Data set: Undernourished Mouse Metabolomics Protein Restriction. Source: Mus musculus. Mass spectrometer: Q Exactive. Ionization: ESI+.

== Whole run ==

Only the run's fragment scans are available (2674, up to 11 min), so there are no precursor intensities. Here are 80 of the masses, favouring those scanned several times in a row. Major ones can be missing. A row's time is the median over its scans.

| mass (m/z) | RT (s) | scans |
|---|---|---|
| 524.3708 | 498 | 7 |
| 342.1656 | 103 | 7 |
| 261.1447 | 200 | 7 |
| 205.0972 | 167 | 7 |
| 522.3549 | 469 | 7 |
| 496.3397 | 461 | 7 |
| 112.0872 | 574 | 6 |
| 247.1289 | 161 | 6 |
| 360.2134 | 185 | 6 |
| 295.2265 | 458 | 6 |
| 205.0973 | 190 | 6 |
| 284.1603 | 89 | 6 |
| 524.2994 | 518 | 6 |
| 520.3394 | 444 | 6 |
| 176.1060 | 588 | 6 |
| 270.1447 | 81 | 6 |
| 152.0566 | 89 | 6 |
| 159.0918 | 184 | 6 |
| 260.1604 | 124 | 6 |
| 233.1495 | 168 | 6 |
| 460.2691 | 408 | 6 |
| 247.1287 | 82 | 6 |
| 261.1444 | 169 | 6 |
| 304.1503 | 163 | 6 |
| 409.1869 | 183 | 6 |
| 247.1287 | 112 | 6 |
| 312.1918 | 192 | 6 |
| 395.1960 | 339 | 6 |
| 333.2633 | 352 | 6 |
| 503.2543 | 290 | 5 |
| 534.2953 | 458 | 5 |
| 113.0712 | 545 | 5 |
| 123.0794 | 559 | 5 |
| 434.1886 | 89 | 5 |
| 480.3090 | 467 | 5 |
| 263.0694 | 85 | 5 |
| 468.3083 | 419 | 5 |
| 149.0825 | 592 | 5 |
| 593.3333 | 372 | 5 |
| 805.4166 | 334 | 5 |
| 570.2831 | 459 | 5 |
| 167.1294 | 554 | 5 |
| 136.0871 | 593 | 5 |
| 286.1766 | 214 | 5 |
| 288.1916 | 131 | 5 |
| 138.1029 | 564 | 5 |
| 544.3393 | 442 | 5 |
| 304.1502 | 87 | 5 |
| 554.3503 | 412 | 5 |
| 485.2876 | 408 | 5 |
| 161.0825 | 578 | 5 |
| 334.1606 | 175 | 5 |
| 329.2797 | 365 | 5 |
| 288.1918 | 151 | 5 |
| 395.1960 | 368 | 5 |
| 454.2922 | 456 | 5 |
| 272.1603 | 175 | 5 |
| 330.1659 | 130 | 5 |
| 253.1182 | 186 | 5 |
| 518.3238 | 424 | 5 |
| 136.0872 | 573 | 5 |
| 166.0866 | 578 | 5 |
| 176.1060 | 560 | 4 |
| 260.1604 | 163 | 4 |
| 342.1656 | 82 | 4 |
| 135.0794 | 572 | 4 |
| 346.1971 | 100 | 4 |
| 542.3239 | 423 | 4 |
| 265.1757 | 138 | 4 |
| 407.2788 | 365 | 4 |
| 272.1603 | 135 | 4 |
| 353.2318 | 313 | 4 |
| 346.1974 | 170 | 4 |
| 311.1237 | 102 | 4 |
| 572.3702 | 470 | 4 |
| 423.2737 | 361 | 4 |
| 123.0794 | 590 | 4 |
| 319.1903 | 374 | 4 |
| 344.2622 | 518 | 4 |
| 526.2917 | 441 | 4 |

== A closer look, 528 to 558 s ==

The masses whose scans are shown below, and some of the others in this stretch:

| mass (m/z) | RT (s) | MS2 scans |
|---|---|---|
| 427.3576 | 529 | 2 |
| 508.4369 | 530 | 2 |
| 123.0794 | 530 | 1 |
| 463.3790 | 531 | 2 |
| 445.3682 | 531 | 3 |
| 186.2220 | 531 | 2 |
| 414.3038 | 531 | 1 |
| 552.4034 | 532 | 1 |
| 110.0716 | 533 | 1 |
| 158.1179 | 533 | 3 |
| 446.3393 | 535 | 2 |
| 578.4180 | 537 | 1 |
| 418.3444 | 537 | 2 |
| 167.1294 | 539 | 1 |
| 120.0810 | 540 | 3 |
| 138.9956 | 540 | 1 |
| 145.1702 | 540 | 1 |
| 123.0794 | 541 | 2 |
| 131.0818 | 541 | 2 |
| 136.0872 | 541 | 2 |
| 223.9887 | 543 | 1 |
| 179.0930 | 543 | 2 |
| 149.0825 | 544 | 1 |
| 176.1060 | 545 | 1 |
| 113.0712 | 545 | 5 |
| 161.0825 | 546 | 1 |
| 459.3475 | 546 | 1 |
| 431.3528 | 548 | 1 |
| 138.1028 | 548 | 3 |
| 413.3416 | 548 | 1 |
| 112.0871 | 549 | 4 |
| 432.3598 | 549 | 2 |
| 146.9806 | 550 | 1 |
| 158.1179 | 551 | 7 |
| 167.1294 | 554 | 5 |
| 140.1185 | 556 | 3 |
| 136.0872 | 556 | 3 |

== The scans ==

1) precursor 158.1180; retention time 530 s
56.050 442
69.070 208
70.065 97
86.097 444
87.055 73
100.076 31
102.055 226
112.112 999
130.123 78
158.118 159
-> Ion C8H16NO2+, likely [M+H]+ of C8H15NO2; structure open. Confidence 0.88.
Peak formulas, by exact mass:
  56.050 C3H6N+
  69.070 C5H9+
  70.065 C4H8N+
  86.097 C5H12N+
  102.055 C4H8NO2+
  112.112 C7H14N+
  130.123 C7H16NO+
  158.118 C8H16NO2+ (precursor)
Possible structures for C8H15NO2 [M+H]+ (probability):
  2-(ethenylamino)-4-methylpentanoic acid, C=CNC(CC(C)C)C(=O)O, p=0.13
  2-methyl-4-(2-methylpropyl)-1,3-oxazolidin-5-one, CC(C)CC1NC(C)OC1=O, p=0.04
  other, p=0.83

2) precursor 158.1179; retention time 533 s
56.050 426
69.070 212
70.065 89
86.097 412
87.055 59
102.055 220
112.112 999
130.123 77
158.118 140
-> Ion C8H16NO2+, likely [M+H]+ of C8H15NO2; structure open. Confidence 0.88. Likely class: Carboxylic acids and derivatives.
Peak formulas, by exact mass:
  56.050 C3H6N+
  69.070 C5H9+
  70.065 C4H8N+
  86.097 C5H12N+
  102.055 C4H8NO2+
  112.112 C7H14N+
  130.123 C7H16NO+
  158.118 C8H16NO2+ (precursor)
Possible structures for C8H15NO2 [M+H]+ (probability):
  2-(ethenylamino)-4-methylpentanoic acid, C=CNC(CC(C)C)C(=O)O, p=0.13
  2-methyl-4-(2-methylpropyl)-1,3-oxazolidin-5-one, CC(C)CC1NC(C)OC1=O, p=0.04
  other, p=0.83

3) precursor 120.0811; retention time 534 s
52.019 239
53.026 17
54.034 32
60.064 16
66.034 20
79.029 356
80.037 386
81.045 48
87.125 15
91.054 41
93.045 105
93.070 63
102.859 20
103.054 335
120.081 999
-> Ion formula C8H10N+; adduct and structure open.

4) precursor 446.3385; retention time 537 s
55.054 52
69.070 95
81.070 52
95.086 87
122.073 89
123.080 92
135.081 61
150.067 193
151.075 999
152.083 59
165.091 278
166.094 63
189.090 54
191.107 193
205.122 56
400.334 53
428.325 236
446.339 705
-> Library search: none. Formula candidates: C26H44N3O3+, score 0.78. The first would be C26H43N3O3 as [M+H]+. If C26H44N3O3+: fragments: 428.325 C26H42N3O2+, 205.122 C13H17O2+, 191.107 C12H15O2+, 189.090 C12H13O2+, 165.091 C10H13O2+, 151.075 C9H11O2+, 135.081 C9H11O+, 123.080 C8H11O+, 95.086 C7H11+, 81.070 C6H9+, 69.070 C5H9+, 55.054 C4H7+.

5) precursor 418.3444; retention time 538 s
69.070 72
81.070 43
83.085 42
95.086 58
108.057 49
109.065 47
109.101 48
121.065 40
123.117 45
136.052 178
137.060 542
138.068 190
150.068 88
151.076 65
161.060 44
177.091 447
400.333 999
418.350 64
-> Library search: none. Formula candidates: C23H49NO3P+, score 0.19; C25H44N3O2+, score 0.13. Neutral losses: H2O to 400.333. Low-mass fragments fit 151.076 C9H11O2+, 137.060 C8H9O2+, 95.086 C7H11+, 69.070 C5H9+.

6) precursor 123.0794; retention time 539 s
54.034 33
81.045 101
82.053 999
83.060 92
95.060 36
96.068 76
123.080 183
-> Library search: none. No formula scored well. Low-mass fragments fit 83.060 C4H7N2+, 81.045 C4H5N2+.

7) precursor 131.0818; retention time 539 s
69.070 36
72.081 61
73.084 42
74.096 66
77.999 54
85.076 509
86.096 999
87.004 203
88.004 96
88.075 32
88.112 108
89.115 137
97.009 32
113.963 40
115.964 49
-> Best ion formula, uncertain: C5H11N2O2+. Some main peaks are unassigned, so the spectrum may be mixed.

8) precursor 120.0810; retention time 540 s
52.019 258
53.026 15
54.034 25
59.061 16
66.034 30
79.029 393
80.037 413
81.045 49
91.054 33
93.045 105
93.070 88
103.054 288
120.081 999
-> Ion formula C8H10N+; adduct and structure open.

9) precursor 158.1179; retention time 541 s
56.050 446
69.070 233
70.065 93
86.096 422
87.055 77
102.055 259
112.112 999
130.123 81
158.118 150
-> Ion C8H16NO2+, likely [M+H]+ of C8H15NO2; structure open. Confidence 0.88. Likely class: Carboxylic acids and derivatives.
Peak formulas, by exact mass:
  56.050 C3H6N+
  69.070 C5H9+
  70.065 C4H8N+
  86.096 C5H12N+
  102.055 C4H8NO2+
  112.112 C7H14N+
  130.123 C7H16NO+
  158.118 C8H16NO2+ (precursor)
Possible structures for C8H15NO2 [M+H]+ (probability):
  2-(ethenylamino)-4-methylpentanoic acid, C=CNC(CC(C)C)C(=O)O, p=0.13
  2-methyl-4-(2-methylpropyl)-1,3-oxazolidin-5-one, CC(C)CC1NC(C)OC1=O, p=0.04
  other, p=0.83

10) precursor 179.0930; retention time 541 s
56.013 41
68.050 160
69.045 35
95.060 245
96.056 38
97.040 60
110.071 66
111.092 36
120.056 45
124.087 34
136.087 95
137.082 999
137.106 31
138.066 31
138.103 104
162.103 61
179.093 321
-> Ion C8H11N4O+, likely [M+H]+ of C8H10N4O; structure open. Confidence 0.82.
Peak formulas, by exact mass:
  56.013 C2H2NO+
  68.050 C4H6N+
  95.060 C5H7N2+
  97.040 C4H5N2O+
  110.071 C5H8N3+
  120.056 C6H6N3+
  136.087 C7H10N3+
  137.082 C6H9N4+
  179.093 C8H11N4O+ (precursor)

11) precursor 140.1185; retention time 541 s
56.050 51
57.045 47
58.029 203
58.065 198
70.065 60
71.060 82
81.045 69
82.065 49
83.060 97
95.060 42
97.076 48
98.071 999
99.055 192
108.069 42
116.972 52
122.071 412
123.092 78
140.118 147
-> Ion C7H14N3+, likely [M+H]+ of C7H13N3; structure open. Confidence 0.88.
Peak formulas, by exact mass:
  56.050 C3H6N+
  57.045 C2H5N2+
  58.065 C3H8N+
  70.065 C4H8N+
  71.060 C3H7N2+
  81.045 C4H5N2+
  82.065 C5H8N+
  83.060 C4H7N2+
  95.060 C5H7N2+
  97.076 C5H9N2+
  98.071 C4H8N3+
  123.092 C7H11N2+
  140.118 C7H14N3+ (precursor)

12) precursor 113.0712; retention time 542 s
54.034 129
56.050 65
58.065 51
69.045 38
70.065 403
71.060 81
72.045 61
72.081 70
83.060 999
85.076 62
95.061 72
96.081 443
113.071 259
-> Ion C5H9N2O+, likely [M+H]+ of C5H8N2O; structure open. Confidence 0.76.
Peak formulas, by exact mass:
  54.034 C3H4N+
  56.050 C3H6N+
  58.065 C3H8N+
  70.065 C4H8N+
  71.060 C3H7N2+
  72.045 C3H6NO+
  83.060 C4H7N2+
  85.076 C4H9N2+
  95.061 C5H7N2+
  113.071 C5H9N2O+ (precursor)

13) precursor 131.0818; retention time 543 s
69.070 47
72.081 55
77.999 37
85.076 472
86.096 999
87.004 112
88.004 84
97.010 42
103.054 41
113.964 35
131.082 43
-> Best ion formula, uncertain: C5H11N2O2+. Some main peaks are unassigned, so the spectrum may be mixed.

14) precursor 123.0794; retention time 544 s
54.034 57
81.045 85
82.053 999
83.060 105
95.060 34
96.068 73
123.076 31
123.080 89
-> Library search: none. No formula scored well. Low-mass fragments fit 83.060 C4H7N2+, 81.045 C4H5N2+, 54.034 C3H4N+.

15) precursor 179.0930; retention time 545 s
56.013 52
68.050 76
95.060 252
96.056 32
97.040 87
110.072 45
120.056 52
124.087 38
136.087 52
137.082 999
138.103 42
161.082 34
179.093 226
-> Ion C8H11N4O+, likely [M+H]+ of C8H10N4O; structure open. Confidence 0.89.
Peak formulas, by exact mass:
  56.013 C2H2NO+
  68.050 C4H6N+
  95.060 C5H7N2+
  97.040 C4H5N2O+
  110.072 C5H8N3+
  120.056 C6H6N3+
  136.087 C7H10N3+
  137.082 C6H9N4+
  179.093 C8H11N4O+ (precursor)

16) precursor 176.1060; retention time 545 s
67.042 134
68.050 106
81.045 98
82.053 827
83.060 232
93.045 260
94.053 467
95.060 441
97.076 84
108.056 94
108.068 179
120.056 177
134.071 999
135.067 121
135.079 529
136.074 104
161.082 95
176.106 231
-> Best ion formula, uncertain: C11H14NO+. This scan alone may not settle the call.

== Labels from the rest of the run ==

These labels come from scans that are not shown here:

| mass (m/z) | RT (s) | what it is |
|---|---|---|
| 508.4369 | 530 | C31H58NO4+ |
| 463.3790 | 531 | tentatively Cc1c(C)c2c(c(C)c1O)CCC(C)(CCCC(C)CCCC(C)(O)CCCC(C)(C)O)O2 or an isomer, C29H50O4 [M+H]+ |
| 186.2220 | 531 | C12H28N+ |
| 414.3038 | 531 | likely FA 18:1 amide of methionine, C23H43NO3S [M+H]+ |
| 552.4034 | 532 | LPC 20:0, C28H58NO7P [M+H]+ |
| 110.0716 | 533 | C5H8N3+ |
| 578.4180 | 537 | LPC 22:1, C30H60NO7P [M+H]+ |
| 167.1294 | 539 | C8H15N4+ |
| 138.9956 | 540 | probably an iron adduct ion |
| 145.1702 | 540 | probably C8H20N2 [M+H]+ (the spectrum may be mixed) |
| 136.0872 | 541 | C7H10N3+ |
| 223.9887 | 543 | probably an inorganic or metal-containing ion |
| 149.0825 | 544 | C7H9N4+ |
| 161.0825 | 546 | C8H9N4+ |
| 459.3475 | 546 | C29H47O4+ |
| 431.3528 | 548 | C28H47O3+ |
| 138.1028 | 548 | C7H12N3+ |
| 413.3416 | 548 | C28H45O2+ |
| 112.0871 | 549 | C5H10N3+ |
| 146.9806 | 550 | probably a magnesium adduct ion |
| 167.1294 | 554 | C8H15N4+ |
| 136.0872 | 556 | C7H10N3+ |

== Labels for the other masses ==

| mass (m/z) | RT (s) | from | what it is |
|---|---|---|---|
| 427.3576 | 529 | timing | probably [M+H-2H2O]+ of the molecule that gives 463.3790 (C29H50O4) |
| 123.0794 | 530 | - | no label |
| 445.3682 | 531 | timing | probably [M+H-H2O]+ of the molecule that gives 463.3790 (C29H50O4) |
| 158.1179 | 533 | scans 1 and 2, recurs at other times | probably C8H15NO2 [M+H]+ (perhaps background, or a peak's tail) |
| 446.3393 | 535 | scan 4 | no label |
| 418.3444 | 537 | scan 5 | no label |
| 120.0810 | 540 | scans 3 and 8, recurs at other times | probably C8H10N+ (perhaps background, or a peak's tail) |
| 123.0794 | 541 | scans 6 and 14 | no label |
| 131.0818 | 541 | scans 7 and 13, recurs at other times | tentatively C5H11N2O2+ (the spectrum may be mixed) (perhaps background, or a peak's tail) |
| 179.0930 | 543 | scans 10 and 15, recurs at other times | probably C8H10N4O [M+H]+ (perhaps background, or a peak's tail) |
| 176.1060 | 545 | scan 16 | tentatively C11H14NO+ |
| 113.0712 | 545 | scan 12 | probably C5H8N2O [M+H]+ |
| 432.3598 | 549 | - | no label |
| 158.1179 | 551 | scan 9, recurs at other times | probably C8H15NO2 [M+H]+ (perhaps background, or a peak's tail) |
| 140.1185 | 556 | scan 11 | probably C7H13N3 [M+H]+ |

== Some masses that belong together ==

- At 531 s, 3 masses probably come from one molecule, tentatively Cc1c(C)c2c(c(C)c1O)CCC(C)(CCCC(C)CCCC(C)(O)CCCC(C)(C)O)O2 or an isomer (C29H50O4): 463.3790 [M+H]+, 445.3682 [M+H-H2O]+ and 427.3576 [M+H-2H2O]+.